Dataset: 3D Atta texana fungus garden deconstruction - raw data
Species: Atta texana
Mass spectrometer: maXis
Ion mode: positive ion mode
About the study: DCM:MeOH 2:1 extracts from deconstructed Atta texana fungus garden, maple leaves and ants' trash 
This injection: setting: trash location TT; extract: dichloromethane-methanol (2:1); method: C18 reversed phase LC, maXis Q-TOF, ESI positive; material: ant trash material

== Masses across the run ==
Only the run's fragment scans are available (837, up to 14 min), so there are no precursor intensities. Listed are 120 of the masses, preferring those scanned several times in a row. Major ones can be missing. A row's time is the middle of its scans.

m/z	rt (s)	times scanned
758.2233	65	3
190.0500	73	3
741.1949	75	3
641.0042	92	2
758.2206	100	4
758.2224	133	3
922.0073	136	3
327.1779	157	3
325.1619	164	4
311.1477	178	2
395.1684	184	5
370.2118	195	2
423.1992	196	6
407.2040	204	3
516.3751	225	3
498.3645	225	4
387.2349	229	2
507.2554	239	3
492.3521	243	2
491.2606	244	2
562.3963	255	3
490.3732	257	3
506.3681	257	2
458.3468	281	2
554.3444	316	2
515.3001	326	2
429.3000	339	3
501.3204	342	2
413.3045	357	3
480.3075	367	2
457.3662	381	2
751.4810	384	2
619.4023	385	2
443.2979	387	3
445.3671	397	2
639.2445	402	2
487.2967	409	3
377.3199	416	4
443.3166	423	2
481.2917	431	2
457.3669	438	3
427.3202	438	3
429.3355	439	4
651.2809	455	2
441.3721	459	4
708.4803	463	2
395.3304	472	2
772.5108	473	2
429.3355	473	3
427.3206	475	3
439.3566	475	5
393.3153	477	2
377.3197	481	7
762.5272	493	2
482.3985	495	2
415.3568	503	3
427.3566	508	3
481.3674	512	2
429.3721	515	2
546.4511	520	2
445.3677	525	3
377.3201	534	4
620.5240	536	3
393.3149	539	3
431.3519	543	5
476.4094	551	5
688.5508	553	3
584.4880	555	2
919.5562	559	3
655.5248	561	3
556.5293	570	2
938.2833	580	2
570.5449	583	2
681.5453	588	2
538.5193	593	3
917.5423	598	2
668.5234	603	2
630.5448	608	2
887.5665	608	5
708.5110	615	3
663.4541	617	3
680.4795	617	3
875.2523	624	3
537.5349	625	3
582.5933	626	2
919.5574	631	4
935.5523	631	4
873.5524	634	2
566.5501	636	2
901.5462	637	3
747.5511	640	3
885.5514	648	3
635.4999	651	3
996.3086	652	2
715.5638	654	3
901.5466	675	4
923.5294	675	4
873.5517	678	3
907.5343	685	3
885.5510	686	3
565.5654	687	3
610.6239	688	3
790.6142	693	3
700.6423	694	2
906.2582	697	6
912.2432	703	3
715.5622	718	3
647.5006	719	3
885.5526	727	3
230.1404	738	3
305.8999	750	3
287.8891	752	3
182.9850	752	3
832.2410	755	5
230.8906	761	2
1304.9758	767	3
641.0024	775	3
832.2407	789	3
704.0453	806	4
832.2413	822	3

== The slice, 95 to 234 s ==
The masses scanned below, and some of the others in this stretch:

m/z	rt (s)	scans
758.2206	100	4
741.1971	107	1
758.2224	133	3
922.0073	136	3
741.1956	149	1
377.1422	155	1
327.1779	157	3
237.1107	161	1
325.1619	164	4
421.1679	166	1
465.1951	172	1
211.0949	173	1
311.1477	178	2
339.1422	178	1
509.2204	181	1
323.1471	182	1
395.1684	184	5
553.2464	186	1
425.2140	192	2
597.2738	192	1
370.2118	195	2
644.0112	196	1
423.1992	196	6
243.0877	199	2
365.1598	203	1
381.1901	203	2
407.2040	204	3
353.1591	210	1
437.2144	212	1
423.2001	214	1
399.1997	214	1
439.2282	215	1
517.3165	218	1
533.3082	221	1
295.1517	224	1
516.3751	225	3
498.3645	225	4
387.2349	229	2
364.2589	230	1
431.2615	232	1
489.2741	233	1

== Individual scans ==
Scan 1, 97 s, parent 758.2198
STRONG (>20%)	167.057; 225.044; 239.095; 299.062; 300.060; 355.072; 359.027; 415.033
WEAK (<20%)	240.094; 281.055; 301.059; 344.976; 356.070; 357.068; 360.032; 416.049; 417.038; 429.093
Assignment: Likely siloxane background ion. Confidence 0.95.

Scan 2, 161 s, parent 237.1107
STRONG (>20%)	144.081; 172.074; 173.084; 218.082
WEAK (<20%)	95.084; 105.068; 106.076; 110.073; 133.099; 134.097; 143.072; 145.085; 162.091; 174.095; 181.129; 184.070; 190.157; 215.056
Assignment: Low-mass fragments fit 144.081 C10H10N+.

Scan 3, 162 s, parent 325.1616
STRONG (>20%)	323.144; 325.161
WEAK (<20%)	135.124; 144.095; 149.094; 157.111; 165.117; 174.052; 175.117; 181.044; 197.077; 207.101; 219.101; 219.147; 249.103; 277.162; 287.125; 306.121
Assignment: Ion formula probably C15H26NaO6+. A better scan would help confirm this.

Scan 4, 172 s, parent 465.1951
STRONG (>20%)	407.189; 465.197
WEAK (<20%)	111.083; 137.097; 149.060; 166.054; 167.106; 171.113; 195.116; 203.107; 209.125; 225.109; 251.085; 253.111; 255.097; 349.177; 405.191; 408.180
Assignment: Low-mass fragments fit 171.113 C8H15N2O2+, 137.097 C9H13O+.

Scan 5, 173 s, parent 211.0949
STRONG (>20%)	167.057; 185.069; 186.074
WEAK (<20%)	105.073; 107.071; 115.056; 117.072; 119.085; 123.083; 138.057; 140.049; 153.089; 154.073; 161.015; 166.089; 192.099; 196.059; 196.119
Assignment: Ion formula probably C11H15O4+. A better scan would help confirm this. Much of the strong signal is not assigned to this ion.

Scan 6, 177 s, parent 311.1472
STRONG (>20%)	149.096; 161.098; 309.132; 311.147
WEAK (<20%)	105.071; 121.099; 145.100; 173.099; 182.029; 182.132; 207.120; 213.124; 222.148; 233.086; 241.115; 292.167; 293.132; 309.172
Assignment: Ion formula probably C14H24NaO6+. A better scan would help confirm this.

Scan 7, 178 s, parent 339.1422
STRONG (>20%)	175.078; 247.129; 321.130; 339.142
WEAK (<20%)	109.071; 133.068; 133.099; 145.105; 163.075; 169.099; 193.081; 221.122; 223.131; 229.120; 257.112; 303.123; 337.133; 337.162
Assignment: Ion formula probably C15H24NaO7+. A better scan would help confirm this.

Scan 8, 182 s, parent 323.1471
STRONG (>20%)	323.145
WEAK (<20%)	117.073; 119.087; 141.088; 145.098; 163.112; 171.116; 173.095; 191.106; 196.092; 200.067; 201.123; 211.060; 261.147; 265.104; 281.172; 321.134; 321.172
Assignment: Ion formula probably C15H24NaO6+. A better scan would help confirm this.

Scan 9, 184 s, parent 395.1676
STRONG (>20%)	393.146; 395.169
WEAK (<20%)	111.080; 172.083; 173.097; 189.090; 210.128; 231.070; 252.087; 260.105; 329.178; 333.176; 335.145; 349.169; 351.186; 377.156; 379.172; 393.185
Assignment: Ion formula probably C20H27O8+. A better scan would help confirm this.

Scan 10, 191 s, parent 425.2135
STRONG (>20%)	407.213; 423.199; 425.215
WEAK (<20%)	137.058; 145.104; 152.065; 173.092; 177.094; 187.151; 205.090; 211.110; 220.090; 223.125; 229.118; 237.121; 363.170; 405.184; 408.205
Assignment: Low-mass fragments fit 173.092 C7H13N2O3+.

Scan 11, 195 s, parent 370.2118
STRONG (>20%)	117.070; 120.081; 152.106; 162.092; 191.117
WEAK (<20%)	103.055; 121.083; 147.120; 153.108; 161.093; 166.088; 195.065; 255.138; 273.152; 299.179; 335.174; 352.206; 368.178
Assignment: Ion C21H28N3O3+, likely [M+H]+ of C21H27N3O3; structure open. Confidence 0.94.
Peak assignments:
  335.174: C21H23N2O2+ (loss of H2O + NH3)
  255.138: C17H19O2+ (loss of C4H9N3O)
  191.117: C11H15N2O+ (loss of C10H13NO2)
  162.092: C10H12NO+
  161.093: C6H13N2O3+
  152.106: C9H14NO+
  120.081: C8H10N+
  117.070: C9H9+
  103.055: C8H7+

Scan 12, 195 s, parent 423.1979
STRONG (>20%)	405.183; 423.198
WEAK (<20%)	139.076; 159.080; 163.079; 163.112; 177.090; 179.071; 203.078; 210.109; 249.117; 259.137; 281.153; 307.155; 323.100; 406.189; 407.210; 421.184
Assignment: Ion formula probably C20H32NaO8+.

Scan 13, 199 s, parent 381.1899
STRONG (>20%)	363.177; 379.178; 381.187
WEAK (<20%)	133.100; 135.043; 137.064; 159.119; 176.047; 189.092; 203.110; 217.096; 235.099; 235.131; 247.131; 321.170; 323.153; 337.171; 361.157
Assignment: Precursor loses C2H4O2 to 321.170, C6H10O4 to 235.131.

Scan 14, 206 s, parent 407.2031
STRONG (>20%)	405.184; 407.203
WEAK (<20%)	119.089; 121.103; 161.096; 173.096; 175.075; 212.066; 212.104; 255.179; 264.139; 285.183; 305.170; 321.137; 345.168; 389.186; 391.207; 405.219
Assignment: Ion formula probably C20H32NaO7+. A better scan would help confirm this.

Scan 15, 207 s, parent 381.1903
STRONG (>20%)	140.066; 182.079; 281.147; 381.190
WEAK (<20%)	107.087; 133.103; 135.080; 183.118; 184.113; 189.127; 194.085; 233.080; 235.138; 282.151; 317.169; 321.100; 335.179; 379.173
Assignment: Ion formula probably C20H29O7+. A better scan would help confirm this.

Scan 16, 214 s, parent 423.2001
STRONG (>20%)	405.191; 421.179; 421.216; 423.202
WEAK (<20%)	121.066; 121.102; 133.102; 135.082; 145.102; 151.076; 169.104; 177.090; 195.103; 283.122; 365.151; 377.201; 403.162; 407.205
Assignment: The ion is C22H31O8+.

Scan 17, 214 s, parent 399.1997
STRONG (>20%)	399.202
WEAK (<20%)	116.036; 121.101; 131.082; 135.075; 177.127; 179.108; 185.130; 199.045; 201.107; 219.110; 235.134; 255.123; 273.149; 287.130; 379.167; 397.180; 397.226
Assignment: Ion formula probably C20H31O8+. This ion alone may not settle the call.

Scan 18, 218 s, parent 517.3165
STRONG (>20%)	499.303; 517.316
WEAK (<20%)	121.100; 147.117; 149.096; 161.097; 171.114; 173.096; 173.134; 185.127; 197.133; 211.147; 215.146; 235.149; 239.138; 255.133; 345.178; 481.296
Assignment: The ion is C30H45O7+.

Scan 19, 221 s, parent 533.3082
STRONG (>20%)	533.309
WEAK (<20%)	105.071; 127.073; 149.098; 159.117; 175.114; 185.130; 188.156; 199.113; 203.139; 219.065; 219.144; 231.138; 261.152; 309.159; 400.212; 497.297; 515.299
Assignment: Ion formula probably C30H45O8+. A better scan would help confirm this.

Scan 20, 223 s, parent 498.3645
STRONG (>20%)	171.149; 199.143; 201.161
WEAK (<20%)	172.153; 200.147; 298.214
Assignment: Ion C25H48N5O5+, likely [M+H]+ of C25H47N5O5; structure open. Confidence 0.78.
Candidates for C25H47N5O5 [M+H]+, with the chance of each:
  CC(C)C(C=O)NC(=O)C(NC(=O)C(NC(=O)C(NC(=O)C(N)C(C)C)C(C)C)C(C)C)C(C)C (in silico) (0.12)
  something else (0.88)
Peak assignments:
  201.161: C10H21N2O2+
  199.143: C10H19N2O2+
  171.149: C9H19N2O+

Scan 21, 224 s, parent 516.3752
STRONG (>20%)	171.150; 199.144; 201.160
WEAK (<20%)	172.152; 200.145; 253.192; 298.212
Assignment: Ion formula probably C25H50N5O6+. This ion alone may not settle the call. Confidence 0.70.
Peak assignments:
  298.212: C15H28N3O3+
  201.160: C10H21N2O2+
  199.144: C10H19N2O2+
  171.150: C9H19N2O+

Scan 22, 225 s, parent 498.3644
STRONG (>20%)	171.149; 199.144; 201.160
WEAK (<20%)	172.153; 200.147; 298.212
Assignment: Ion C25H48N5O5+, likely [M+H]+ of C25H47N5O5; structure open. Confidence 0.79.
Candidates for C25H47N5O5 [M+H]+, with the chance of each:
  CC(C)C(C=O)NC(=O)C(NC(=O)C(NC(=O)C(NC(=O)C(N)C(C)C)C(C)C)C(C)C)C(C)C (in silico) (0.12)
  something else (0.88)
Peak assignments:
  298.212: C15H28N3O3+
  201.160: C10H21N2O2+
  199.144: C10H19N2O2+
  171.149: C9H19N2O+

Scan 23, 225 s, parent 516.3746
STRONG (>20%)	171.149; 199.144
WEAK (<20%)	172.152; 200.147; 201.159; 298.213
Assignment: Ion formula probably C25H50N5O6+. This ion alone may not settle the call. Confidence 0.73.
Peak assignments:
  298.213: C15H28N3O3+
  201.159: C10H21N2O2+
  199.144: C10H19N2O2+
  171.149: C9H19N2O+

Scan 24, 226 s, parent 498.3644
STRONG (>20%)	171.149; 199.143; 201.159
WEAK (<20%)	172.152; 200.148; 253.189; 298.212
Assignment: Ion C25H48N5O5+, likely [M+H]+ of C25H47N5O5; structure open. Confidence 0.80.
Candidates for C25H47N5O5 [M+H]+, with the chance of each:
  CC(C)C(C=O)NC(=O)C(NC(=O)C(NC(=O)C(NC(=O)C(N)C(C)C)C(C)C)C(C)C)C(C)C (in silico) (0.12)
  something else (0.88)
Peak assignments:
  298.212: C15H28N3O3+
  201.159: C10H21N2O2+
  199.143: C10H19N2O2+
  171.149: C9H19N2O+

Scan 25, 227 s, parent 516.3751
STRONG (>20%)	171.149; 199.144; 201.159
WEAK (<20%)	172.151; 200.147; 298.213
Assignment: Ion formula probably C25H50N5O6+. This ion alone may not settle the call. Confidence 0.72.
Peak assignments:
  298.213: C15H28N3O3+
  201.159: C10H21N2O2+
  199.144: C10H19N2O2+
  171.149: C9H19N2O+

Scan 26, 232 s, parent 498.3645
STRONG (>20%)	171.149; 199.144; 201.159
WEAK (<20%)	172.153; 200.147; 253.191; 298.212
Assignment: Ion C25H48N5O5+, likely [M+H]+ of C25H47N5O5; structure open. Confidence 0.80.
Candidates for C25H47N5O5 [M+H]+, with the chance of each:
  CC(C)C(C=O)NC(=O)C(NC(=O)C(NC(=O)C(NC(=O)C(N)C(C)C)C(C)C)C(C)C)C(C)C (in silico) (0.12)
  something else (0.88)
Peak assignments:
  298.212: C15H28N3O3+
  253.191: C14H25N2O2+
  201.159: C10H21N2O2+
  199.144: C10H19N2O2+
  171.149: C9H19N2O+

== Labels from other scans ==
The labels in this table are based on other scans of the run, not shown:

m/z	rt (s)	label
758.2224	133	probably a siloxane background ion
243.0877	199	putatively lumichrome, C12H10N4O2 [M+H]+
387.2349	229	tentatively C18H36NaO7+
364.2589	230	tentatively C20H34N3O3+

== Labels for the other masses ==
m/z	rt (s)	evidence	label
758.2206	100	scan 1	probably a siloxane background ion
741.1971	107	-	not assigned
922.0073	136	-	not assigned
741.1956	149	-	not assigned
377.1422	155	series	probably a PEG-type polymer or detergent, one of a series with steps of C2H4O
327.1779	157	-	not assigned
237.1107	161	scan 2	not assigned
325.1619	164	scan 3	tentatively C15H26NaO6+
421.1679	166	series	probably a PEG-type polymer or detergent, one of a series with steps of C2H4O
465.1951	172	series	probably a PEG-type polymer or detergent, one of a series with steps of C2H4O
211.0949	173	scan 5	tentatively C11H15O4+ (the spectrum may be mixed)
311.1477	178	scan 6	tentatively C14H24NaO6+
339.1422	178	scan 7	tentatively C15H24NaO7+
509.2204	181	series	probably a PEG-type polymer or detergent, one of a series with steps of C2H4O
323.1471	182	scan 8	tentatively C15H24NaO6+
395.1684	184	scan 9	tentatively C20H27O8+
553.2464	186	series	probably a PEG-type polymer or detergent, one of a series with steps of C2H4O
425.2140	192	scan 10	not assigned
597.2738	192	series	probably a PEG-type polymer or detergent, one of a series with steps of C2H4O
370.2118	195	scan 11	probably C21H27N3O3 [M+H]+
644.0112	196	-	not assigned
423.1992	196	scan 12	tentatively C20H32NaO8+
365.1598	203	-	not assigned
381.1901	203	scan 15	tentatively C20H29O7+
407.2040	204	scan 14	tentatively C20H32NaO7+
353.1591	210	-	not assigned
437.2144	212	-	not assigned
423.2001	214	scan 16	probably C22H31O8+
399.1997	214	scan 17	tentatively C20H31O8+
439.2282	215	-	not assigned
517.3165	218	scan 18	probably C30H45O7+
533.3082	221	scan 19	tentatively C30H45O8+
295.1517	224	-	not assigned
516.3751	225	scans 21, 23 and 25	tentatively C25H50N5O6+
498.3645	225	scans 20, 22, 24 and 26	probably C25H47N5O5 [M+H]+
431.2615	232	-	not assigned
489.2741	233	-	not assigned